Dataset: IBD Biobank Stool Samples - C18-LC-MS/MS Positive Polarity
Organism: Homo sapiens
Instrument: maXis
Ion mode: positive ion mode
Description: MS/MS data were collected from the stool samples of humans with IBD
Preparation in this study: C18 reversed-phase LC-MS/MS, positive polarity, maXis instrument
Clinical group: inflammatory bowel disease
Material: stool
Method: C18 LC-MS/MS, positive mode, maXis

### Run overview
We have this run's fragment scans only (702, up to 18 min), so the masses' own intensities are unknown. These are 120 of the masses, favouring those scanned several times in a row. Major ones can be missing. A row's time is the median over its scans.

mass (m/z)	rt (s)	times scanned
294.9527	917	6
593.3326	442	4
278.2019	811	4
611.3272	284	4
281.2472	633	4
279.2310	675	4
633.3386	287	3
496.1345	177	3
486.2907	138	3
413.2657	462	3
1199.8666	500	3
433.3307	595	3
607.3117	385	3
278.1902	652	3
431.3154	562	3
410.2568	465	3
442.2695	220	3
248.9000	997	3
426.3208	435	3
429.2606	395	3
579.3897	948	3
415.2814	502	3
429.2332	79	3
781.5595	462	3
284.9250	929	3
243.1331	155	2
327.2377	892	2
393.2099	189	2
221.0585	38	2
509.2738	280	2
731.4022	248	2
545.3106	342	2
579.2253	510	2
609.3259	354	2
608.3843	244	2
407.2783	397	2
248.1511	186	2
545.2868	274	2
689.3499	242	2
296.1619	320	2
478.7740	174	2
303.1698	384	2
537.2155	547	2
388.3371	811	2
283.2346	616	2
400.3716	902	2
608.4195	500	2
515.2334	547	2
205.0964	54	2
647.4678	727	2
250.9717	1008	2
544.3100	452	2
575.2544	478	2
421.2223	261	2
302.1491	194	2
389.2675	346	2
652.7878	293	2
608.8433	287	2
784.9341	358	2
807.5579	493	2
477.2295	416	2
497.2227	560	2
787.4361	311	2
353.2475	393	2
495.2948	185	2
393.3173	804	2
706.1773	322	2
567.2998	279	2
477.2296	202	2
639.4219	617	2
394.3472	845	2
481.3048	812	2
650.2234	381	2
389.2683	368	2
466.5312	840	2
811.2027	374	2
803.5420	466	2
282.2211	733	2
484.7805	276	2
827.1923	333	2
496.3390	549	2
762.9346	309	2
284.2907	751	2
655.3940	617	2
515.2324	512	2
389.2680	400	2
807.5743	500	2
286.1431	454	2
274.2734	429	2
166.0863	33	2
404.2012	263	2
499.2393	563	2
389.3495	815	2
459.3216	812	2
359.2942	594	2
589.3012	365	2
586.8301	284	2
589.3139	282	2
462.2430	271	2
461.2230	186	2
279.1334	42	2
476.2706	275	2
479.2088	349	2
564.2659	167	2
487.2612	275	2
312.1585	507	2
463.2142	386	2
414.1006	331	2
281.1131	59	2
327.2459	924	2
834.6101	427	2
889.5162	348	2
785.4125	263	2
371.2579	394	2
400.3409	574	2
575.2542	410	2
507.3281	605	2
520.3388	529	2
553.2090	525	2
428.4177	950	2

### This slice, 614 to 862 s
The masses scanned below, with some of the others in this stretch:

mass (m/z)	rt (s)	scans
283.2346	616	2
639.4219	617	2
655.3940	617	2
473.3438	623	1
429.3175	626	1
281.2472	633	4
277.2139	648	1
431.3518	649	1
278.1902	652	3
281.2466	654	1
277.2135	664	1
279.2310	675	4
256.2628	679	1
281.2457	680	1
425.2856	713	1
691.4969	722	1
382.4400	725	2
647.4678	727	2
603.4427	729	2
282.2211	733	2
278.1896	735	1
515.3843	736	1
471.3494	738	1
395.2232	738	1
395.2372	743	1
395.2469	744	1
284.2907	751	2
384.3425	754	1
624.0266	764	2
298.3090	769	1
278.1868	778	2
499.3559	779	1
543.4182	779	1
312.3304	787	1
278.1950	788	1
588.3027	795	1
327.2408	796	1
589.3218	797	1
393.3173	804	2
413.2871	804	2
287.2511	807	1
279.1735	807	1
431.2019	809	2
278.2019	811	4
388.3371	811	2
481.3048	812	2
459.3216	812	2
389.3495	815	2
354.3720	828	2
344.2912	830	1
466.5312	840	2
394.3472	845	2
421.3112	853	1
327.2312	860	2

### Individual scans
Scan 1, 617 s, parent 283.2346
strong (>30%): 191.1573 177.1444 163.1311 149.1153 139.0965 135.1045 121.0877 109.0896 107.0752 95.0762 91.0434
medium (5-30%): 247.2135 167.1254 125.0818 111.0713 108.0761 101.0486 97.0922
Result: Losses from the precursor: 2 H2O to 247.2135.

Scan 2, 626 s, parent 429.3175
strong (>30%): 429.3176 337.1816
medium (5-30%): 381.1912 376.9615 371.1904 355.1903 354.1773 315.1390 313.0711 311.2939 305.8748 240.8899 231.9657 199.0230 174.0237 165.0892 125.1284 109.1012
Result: By mass alone: 109.1012 C8H13+.

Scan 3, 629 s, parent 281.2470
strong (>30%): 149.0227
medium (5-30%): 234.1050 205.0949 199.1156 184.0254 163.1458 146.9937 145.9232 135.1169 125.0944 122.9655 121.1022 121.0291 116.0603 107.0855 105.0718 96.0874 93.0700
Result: Best ion formula, uncertain: C18H33O2+. Much of the strong signal is not assigned to this ion.

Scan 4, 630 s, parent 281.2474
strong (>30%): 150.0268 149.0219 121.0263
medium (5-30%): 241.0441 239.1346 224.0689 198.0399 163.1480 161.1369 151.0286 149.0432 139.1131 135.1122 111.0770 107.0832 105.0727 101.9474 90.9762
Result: Best ion formula, uncertain: C18H33O2+. Much of the strong signal is not assigned to this ion.

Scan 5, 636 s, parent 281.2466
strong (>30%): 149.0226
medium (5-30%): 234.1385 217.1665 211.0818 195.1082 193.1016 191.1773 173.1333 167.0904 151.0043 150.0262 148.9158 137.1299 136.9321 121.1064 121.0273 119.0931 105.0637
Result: Best ion formula, uncertain: C18H33O2+. This scan alone may not settle the call. Much of the strong signal is not assigned to this ion.

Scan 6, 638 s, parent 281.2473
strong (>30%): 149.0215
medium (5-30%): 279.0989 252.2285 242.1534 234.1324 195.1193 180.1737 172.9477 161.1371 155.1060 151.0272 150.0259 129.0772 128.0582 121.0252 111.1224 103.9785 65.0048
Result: Best ion formula, uncertain: C18H33O2+. Much of the strong signal is not assigned to this ion.

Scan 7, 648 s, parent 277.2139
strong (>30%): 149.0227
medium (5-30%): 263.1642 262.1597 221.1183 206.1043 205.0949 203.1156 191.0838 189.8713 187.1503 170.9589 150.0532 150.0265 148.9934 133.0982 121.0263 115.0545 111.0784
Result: Unassigned.

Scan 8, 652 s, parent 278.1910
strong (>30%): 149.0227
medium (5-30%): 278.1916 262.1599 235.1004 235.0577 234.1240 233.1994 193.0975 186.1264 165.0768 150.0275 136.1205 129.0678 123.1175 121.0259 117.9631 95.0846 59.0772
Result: By mass alone: 95.0846 C7H11+.

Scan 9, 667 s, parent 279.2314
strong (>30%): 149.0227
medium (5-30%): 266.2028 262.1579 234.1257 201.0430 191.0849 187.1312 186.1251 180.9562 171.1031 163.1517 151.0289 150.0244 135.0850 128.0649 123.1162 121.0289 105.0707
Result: Best ion formula, uncertain: C18H31O2+. Much of the strong signal is not assigned to this ion.

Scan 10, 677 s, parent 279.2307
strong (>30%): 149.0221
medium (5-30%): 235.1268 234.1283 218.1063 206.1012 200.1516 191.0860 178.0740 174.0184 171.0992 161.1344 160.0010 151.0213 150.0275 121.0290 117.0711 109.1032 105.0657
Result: Unknown.

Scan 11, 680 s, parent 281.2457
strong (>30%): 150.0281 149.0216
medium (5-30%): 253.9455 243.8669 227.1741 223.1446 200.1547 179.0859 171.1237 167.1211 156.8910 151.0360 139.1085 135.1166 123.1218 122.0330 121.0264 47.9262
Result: By mass alone: 135.1166 C10H15+.

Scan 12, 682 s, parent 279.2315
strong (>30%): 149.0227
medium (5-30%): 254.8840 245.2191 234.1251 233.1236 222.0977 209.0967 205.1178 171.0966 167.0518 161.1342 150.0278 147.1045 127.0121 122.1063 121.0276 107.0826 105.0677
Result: Best ion formula, uncertain: C18H31O2+. Much of the strong signal is not assigned to this ion.

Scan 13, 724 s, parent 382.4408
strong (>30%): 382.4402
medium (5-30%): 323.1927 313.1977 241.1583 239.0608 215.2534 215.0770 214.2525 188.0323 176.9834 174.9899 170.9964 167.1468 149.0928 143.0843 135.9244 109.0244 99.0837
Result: Tentatively Didodecyl-dimethylammonium, CCCCCCCCCCCC[N+](C)(C)CCCCCCCCCCCC or a related isomer (C26H56N, [M]+).

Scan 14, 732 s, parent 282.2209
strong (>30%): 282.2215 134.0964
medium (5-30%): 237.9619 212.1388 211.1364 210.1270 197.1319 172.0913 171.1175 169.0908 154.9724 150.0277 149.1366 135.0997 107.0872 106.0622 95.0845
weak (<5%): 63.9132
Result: Likely formula C20H27N ([M+H]+, ion C20H28N+). Estimated probability 0.91.
Candidates for C20H27N [M+H]+, with the chance of each: DBDPA, CC(C)(C)c1ccc(Nc2ccc(C(C)(C)C)cc2)cc1, p=37%; N-phenyl-4-(2,4,4-trimethylpentan-2-yl)aniline, CC(C)(C)CC(C)(C)c1ccc(Nc2ccccc2)cc1, p=33%; something else, p=30%
Assigned peaks: 282.2215: C20H28N+ (precursor); 210.1270: C15H16N+ (C5H12 lost); 197.1319: C15H17+ (C5H11N lost); 134.0964: C9H12N+ (C11H16 lost); 95.0845: C7H11+ (C13H17N lost)

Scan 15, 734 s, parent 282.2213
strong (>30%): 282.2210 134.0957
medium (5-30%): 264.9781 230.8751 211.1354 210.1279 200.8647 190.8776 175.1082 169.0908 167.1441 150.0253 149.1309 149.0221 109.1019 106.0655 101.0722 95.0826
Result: Tentatively DBDPA, CC(C)(C)c1ccc(Nc2ccc(C(C)(C)C)cc2)cc1 or a related isomer (C20H27N, [M+H]+). Estimated probability 0.56. Class: Benzene and substituted derivatives.
Candidates for C20H27N [M+H]+, with the chance of each: DBDPA, CC(C)(C)c1ccc(Nc2ccc(C(C)(C)C)cc2)cc1, p=47%; N-phenyl-4-(2,4,4-trimethylpentan-2-yl)aniline, CC(C)(C)CC(C)(C)c1ccc(Nc2ccccc2)cc1, p=21%; something else, p=32%
Assigned peaks: 282.2210: C20H28N+ (precursor); 211.1354: C15H17N+•; 210.1279: C15H16N+ (C5H12 lost); 134.0957: C9H12N+ (C11H16 lost); 106.0655: C7H8N+ (C13H20 lost)

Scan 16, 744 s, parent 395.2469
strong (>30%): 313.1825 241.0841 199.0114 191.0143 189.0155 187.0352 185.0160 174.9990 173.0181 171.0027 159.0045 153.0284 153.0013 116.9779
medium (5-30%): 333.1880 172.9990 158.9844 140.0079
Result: By mass alone: 153.0284 C6H5N2O3+.

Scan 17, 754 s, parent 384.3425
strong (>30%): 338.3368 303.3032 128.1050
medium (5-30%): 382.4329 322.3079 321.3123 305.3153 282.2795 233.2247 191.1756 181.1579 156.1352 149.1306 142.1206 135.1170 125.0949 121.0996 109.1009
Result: Losses from the precursor: CH2O2 to 338.3368. By mass alone: 135.1170 C10H15+, 109.1009 C8H13+.

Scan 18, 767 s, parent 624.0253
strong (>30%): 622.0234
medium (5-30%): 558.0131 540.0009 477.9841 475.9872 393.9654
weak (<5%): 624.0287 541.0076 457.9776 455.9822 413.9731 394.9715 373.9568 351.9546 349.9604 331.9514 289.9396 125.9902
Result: Likely inorganic or metal-containing ion. Estimated probability 0.80.

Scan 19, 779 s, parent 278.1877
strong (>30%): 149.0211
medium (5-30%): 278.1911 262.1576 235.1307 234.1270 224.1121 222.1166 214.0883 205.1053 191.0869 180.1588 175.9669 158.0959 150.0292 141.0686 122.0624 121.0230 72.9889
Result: By mass alone: 158.0959 C11H12N+, 141.0686 C11H9+.

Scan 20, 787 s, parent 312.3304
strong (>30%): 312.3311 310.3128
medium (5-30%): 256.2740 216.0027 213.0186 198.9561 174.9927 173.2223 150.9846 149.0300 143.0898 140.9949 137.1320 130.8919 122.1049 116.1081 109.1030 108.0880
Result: No confident match or formula.

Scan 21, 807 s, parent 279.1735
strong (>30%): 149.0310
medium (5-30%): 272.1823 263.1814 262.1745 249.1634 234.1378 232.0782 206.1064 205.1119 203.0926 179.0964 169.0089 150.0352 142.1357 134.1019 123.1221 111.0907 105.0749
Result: Losses from the precursor: CH2O to 249.1634.

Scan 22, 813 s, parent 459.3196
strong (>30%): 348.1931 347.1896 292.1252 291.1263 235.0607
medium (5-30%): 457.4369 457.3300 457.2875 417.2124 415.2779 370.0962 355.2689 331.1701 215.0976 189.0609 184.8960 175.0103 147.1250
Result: Unassigned.

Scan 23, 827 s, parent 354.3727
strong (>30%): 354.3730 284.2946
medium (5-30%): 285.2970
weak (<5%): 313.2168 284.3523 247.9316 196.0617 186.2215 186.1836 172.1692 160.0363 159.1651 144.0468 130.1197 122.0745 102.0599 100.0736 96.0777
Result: Likely formula C23H47NO ([M+H]+, ion C23H48NO+). Estimated probability 0.94.
Candidates for C23H47NO [M+H]+, with the chance of each: N-dodecylundecanamide, CCCCCCCCCCCCNC(=O)CCCCCCCCCC, p=5%; N-(3-methylbutyl)octadecanamide, CCCCCCCCCCCCCCCCCC(=O)NCCC(C)C, p=5%; amylamine-C18:0, CCCCCCCCCCCCCCCCCC(=O)NCCCCC, p=4%; something else, p=86%
Assigned peaks: 354.3730: C23H48NO+ (precursor); 284.2946: C18H38NO+ (C5H10 lost); 186.2215: C12H28N+ (C11H20O lost); 186.1836: C11H24NO+ (C12H24 lost); 172.1692: C10H22NO+ (C13H26 lost)

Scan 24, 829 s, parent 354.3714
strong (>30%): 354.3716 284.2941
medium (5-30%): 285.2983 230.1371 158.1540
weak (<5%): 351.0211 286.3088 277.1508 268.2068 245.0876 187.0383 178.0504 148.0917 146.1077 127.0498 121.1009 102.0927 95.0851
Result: Tentatively N-undecyldodecanamide, CCCCCCCCCCCNC(=O)CCCCCCCCCCC or a related isomer (C23H47NO, [M+H]+). Estimated probability 0.50.
Assigned peaks: 354.3716: C23H48NO+ (precursor); 286.3088: C18H40NO+ (C5H8 lost); 284.2941: C18H38NO+ (C5H10 lost); 158.1540: C9H20NO+ (C14H28 lost); 121.1009: C9H13+; 95.0851: C7H11+

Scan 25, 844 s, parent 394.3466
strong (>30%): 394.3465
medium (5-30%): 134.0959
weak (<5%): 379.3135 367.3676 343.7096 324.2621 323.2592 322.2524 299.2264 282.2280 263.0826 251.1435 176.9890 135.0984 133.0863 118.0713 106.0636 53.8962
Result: Tentatively DODPA, CC(C)(C)CC(C)(C)c1ccc(Nc2ccc(C(C)(C)CC(C)(C)C)cc2)cc1 or a related isomer (C28H43N, [M+H]+). This spectrum alone may not be enough to confirm it. Estimated probability 0.56.
Candidates for C28H43N [M+H]+, with the chance of each: DODPA, CC(C)(C)CC(C)(C)c1ccc(Nc2ccc(C(C)(C)CC(C)(C)C)cc2)cc1, p=36%; something else, p=64%
Assigned peaks: 394.3465: C28H44N+ (precursor); 323.2592: C23H33N+•; 322.2524: C23H32N+ (C5H12 lost); 134.0959: C9H12N+

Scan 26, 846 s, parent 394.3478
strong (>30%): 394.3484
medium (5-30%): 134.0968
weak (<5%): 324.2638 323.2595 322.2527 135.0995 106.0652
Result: Ranked ion formulas (unconfirmed): C28H44N+ 0.66. If right, neutral C28H43N, [M+H]+. If C28H44N+: assigned ions: 322.2527 C23H32N+, 134.0968 C9H12N+.

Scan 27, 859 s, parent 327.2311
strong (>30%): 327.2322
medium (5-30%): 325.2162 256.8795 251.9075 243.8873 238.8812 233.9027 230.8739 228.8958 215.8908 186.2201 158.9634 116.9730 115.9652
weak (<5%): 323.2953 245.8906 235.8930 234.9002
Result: Not annotated.

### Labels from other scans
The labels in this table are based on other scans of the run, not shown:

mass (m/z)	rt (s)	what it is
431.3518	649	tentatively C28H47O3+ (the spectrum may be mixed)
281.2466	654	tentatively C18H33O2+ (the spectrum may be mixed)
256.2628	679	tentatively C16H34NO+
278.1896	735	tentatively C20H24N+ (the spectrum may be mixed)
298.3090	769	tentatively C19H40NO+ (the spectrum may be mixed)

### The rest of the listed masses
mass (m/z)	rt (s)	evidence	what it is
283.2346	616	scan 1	unassigned
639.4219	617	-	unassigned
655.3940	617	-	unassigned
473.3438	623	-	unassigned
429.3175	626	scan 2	unassigned
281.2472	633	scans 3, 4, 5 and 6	tentatively C18H33O2+ (the spectrum may be mixed)
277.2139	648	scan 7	unassigned
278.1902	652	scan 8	unassigned
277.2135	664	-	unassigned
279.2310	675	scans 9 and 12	tentatively C18H31O2+ (the spectrum may be mixed)
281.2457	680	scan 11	unassigned
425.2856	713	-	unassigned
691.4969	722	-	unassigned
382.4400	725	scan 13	tentatively Didodecyl-dimethylammonium or an isomer, C26H56N [M]+, usually a lab contaminant
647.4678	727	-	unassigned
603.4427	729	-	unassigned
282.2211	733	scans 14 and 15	tentatively DBDPA or an isomer, C20H27N [M+H]+, usually a lab contaminant
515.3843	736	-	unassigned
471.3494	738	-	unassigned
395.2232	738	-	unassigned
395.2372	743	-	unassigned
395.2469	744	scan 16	unassigned
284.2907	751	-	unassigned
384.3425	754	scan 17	unassigned
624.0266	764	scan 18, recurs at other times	probably an inorganic or metal-containing ion (perhaps background, or a peak's tail)
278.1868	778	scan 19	unassigned
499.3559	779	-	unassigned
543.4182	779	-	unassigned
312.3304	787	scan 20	unassigned
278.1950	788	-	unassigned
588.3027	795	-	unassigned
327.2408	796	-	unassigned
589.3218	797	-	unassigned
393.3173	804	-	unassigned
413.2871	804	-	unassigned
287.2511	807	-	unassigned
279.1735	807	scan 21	unassigned
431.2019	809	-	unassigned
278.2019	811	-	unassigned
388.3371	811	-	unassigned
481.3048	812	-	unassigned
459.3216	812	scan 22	unassigned
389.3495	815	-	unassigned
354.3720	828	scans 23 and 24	tentatively N-undecyldodecanamide or an isomer, C23H47NO [M+H]+
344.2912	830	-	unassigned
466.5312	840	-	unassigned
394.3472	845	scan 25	tentatively DODPA or an isomer, C28H43N [M+H]+, usually a lab contaminant
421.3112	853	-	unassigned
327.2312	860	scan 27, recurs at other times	unassigned (perhaps background, or a peak's tail)